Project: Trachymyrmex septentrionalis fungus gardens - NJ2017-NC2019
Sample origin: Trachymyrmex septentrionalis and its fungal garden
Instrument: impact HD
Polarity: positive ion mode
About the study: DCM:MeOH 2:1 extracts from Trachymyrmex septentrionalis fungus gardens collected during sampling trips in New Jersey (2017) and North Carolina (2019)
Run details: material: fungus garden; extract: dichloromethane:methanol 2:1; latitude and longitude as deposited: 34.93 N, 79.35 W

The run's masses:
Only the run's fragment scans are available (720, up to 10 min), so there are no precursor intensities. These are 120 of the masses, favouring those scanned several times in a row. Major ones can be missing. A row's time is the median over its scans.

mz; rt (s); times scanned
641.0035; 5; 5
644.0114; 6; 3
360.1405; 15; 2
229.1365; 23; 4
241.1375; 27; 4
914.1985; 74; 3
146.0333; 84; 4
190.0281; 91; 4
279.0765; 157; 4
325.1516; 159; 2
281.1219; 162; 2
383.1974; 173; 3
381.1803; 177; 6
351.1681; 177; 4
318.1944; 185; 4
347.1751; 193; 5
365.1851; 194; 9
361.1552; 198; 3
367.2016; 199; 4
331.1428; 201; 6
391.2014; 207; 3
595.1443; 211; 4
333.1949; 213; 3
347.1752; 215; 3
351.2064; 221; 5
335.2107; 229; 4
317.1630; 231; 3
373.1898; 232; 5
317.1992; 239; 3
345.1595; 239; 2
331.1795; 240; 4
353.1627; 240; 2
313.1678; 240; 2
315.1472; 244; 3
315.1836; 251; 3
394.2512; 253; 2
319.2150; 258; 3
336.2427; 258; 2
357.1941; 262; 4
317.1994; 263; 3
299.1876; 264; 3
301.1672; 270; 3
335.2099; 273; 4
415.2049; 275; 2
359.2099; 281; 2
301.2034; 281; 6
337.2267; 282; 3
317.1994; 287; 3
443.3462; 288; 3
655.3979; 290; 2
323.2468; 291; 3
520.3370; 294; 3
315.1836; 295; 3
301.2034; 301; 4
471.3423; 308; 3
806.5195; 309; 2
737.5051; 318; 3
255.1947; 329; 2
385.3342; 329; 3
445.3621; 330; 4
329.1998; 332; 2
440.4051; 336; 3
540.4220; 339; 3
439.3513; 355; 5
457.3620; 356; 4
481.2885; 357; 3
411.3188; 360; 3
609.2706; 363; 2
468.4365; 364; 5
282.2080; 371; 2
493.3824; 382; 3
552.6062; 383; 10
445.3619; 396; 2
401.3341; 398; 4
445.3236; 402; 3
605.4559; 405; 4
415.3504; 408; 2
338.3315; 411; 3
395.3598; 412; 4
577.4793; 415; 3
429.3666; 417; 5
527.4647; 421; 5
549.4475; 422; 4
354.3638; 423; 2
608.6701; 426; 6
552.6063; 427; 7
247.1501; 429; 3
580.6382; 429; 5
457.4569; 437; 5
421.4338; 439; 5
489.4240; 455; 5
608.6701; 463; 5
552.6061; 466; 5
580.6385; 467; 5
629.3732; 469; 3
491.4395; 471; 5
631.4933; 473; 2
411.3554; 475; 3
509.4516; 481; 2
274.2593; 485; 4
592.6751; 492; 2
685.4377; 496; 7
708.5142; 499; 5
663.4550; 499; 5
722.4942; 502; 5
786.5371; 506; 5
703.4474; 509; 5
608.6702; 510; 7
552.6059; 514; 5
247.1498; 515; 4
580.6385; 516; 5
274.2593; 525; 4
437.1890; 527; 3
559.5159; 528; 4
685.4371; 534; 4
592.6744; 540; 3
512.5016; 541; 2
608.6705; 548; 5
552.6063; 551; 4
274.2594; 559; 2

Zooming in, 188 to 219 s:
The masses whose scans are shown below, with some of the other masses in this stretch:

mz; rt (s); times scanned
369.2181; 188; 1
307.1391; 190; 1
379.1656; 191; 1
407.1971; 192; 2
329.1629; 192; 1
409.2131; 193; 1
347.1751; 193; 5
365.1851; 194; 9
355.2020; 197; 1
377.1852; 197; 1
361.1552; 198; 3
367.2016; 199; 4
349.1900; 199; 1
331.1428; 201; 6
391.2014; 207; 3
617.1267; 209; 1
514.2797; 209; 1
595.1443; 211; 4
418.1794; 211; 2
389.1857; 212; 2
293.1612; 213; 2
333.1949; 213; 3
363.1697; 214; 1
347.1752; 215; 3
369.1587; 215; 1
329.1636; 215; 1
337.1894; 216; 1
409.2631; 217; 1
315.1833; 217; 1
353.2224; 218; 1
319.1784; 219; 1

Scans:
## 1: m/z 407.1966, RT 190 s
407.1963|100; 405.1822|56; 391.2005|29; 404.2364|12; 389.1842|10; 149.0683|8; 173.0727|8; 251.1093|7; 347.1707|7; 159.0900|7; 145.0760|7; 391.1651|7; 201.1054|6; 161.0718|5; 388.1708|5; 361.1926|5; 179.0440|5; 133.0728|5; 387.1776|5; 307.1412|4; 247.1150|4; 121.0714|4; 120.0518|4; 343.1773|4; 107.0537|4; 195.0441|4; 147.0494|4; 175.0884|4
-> Precursor loses H2O to 389.1842. Fragments with one fitting formula: 145.0760 C9H9N2+. Formula: undetermined. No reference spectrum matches.

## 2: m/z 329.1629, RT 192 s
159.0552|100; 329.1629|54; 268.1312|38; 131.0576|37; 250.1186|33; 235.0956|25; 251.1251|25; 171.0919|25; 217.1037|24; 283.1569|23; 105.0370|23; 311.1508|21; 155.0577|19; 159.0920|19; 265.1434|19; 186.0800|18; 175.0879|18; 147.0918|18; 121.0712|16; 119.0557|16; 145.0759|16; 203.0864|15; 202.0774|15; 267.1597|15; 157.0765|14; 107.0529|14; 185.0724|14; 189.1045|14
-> Precursor loses H2O to 311.1508, CH2O2 to 283.1569. Fragments with one fitting formula: 171.0919 C11H11N2+, 145.0759 C9H9N2+. Formula: undetermined. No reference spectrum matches.

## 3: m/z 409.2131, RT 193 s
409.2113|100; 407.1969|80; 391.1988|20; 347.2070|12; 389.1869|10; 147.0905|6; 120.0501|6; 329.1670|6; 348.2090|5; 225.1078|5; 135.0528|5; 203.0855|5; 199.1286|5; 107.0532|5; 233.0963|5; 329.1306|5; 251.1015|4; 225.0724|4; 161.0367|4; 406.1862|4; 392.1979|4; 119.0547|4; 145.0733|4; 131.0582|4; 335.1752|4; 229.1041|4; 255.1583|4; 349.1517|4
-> Tentative composition C24H29N2O4+.

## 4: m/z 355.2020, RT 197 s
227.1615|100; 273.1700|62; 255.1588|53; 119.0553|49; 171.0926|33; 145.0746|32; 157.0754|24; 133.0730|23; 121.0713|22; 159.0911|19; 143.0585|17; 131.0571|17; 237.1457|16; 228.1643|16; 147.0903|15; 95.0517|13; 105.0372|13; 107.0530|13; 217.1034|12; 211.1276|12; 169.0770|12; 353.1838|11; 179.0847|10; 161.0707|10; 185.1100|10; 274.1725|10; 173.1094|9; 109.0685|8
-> Tentative composition C21H27N2O3+. This ion alone may not settle the call. Some main peaks are unassigned, so the spectrum may be mixed.

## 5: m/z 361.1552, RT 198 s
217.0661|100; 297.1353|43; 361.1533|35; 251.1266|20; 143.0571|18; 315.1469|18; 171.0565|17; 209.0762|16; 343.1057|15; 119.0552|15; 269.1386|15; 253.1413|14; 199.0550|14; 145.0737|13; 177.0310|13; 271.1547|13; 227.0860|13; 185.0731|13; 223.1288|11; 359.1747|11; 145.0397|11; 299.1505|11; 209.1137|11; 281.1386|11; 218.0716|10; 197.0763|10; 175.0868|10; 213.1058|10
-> C19H22FN2O4+; most likely C19H21FN2O4 as [M+H]+. No structure assigned. A better scan would help confirm this.
Peak formulas, by exact mass:
- m/z 145.0397 C8H5N2O+
- m/z 171.0565 C7H8FN2O2+
- m/z 177.0310 C5H6FN2O4+
- m/z 185.0731 C8H10FN2O2+
- m/z 197.0763 C14H10F+
- m/z 209.0762 C15H10F+
- m/z 217.0661 C13H10FO2+
- m/z 297.1353 C18H19NO3+•
- m/z 315.1469 C18H21NO4+•
- m/z 361.1533 precursor
Candidates for C19H21FN2O4 [M+H]+, with the chance of each:
- nadifloxacin, CC1CCc2c(N3CCC(O)CC3)c(F)cc3c(=O)c(C(=O)O)cn1c23, p=25%
- CC1C(=O)Cc2c(N3CCC(O)CC3)c(F)cc3c2N1C=CC3C(=O)O, p=5%
- something else, p=70%

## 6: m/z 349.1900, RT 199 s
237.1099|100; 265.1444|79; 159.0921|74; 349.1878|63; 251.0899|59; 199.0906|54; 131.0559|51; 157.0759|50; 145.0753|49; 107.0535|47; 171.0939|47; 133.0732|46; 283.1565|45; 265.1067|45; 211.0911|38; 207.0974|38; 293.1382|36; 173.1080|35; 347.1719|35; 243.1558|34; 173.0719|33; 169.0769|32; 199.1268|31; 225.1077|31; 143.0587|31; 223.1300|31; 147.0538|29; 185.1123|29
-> Fragments with one fitting formula: 157.0759 C10H9N2+. Formula: undetermined. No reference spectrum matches.

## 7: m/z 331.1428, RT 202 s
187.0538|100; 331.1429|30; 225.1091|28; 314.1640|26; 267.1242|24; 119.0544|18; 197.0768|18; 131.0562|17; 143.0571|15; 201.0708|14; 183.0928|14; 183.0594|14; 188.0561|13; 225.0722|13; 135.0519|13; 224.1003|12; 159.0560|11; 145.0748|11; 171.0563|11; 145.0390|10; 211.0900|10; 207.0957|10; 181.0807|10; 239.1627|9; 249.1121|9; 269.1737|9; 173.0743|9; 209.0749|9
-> Formula: undetermined. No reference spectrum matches.

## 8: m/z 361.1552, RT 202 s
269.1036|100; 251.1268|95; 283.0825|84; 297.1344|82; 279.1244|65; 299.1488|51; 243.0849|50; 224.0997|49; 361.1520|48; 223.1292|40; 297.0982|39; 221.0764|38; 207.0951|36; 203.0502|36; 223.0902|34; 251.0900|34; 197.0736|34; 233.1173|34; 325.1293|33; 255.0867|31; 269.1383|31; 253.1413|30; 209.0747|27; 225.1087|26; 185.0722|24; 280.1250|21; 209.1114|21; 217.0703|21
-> Tentative composition C19H22FN2O4+. A better scan would help confirm this.

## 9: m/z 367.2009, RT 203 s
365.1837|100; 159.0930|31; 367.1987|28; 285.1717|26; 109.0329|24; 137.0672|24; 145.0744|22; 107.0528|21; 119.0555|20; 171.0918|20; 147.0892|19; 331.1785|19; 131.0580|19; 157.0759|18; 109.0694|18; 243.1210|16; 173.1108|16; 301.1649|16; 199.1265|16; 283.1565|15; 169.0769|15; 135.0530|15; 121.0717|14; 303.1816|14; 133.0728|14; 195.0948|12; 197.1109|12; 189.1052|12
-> Tentative composition C22H27N2O3+. A better scan would help confirm this.

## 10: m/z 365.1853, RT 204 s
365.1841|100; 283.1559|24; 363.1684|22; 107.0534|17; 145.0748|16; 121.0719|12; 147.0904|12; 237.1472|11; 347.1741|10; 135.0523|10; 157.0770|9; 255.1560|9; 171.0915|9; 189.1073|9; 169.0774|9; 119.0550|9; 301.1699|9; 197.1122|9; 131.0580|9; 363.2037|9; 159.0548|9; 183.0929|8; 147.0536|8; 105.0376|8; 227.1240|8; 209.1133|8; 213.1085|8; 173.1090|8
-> Tentative composition C22H25N2O3+. A better scan would help confirm this.

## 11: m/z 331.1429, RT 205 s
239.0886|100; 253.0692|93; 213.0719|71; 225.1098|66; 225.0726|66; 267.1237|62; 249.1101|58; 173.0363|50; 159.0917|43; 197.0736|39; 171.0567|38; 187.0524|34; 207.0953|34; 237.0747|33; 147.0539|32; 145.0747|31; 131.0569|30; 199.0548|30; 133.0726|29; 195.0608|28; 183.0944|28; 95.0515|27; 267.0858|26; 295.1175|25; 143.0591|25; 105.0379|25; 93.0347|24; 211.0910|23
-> Formula: undetermined. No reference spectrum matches.

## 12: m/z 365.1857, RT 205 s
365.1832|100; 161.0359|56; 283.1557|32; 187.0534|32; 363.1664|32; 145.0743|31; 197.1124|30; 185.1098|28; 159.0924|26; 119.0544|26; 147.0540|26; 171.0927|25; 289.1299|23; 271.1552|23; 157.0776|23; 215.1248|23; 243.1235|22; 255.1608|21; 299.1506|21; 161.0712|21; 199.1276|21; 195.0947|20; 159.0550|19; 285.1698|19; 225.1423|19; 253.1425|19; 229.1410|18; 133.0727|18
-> Fragments with one fitting formula: 159.0550 C9H7N2O+. Formula: undetermined. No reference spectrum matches.

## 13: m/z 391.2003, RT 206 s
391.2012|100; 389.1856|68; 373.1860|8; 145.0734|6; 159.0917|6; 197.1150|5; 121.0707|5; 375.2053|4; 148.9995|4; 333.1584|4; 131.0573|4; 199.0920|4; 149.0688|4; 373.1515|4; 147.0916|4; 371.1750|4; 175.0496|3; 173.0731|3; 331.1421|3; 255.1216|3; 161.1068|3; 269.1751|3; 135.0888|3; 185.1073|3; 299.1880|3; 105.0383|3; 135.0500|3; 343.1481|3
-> Formula: undetermined. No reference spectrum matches.

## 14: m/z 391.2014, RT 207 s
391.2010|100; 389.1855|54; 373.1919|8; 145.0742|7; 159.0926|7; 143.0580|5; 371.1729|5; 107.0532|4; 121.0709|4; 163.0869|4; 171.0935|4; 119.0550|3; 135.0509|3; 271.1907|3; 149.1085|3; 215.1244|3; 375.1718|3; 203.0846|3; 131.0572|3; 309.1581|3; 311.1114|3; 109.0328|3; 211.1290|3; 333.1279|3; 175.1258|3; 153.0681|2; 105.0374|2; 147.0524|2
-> Tentative composition C24H27N2O3+. A better scan would help confirm this.

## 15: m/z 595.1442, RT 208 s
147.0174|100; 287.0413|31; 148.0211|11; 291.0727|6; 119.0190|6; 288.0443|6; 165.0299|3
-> Formula: undetermined. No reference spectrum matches.

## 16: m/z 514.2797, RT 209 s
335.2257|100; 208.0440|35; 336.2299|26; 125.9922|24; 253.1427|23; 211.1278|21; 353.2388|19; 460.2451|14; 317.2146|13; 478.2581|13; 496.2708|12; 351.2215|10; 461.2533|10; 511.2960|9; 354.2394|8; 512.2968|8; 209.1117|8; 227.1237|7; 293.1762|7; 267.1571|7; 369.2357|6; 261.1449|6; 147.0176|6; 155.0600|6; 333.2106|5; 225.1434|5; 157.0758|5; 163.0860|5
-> Precursor loses 2 H2O to 478.2581. Fragments with one fitting formula: 157.0758 C10H9N2+. Formula: undetermined. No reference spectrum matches.

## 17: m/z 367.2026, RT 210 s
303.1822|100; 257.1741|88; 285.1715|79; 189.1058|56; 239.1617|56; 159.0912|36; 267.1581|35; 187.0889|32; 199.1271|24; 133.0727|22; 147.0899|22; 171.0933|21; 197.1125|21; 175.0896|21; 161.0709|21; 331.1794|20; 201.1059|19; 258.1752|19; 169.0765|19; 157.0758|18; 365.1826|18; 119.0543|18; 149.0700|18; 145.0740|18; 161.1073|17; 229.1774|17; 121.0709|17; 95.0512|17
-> Tentative composition C22H27N2O3+. Some main peaks are unassigned, so the spectrum may be mixed.

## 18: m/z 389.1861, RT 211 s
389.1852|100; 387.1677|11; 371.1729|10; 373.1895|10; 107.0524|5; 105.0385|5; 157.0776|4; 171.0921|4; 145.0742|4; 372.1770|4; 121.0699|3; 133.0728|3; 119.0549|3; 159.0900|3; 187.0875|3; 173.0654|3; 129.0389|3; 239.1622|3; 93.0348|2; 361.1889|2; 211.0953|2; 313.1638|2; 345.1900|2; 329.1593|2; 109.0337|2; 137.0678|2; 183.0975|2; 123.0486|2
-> Tentative composition C24H25N2O3+. A better scan would help confirm this.

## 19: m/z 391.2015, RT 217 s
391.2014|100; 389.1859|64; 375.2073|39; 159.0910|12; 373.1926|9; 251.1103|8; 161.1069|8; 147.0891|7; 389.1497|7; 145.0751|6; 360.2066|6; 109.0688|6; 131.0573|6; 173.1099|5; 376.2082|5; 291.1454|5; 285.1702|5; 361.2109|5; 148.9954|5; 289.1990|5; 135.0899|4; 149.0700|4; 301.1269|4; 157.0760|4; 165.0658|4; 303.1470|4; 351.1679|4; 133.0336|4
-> Tentative composition C24H27N2O3+. A better scan would help confirm this.

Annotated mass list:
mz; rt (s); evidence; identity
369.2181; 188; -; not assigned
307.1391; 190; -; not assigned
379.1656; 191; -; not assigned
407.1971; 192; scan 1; not assigned
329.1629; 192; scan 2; not assigned
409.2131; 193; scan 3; tentatively C24H29N2O4+
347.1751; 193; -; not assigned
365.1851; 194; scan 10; tentatively C22H25N2O3+
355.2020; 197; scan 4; tentatively C21H27N2O3+ (the spectrum may be mixed)
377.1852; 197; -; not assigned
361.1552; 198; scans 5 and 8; probably C19H21FN2O4 [M+H]+
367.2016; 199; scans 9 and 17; tentatively C22H27N2O3+
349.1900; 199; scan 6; not assigned
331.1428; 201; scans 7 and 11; not assigned
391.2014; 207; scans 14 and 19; tentatively C24H27N2O3+
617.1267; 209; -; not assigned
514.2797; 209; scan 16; not assigned
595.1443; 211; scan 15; not assigned
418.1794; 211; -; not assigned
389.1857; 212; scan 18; tentatively C24H25N2O3+
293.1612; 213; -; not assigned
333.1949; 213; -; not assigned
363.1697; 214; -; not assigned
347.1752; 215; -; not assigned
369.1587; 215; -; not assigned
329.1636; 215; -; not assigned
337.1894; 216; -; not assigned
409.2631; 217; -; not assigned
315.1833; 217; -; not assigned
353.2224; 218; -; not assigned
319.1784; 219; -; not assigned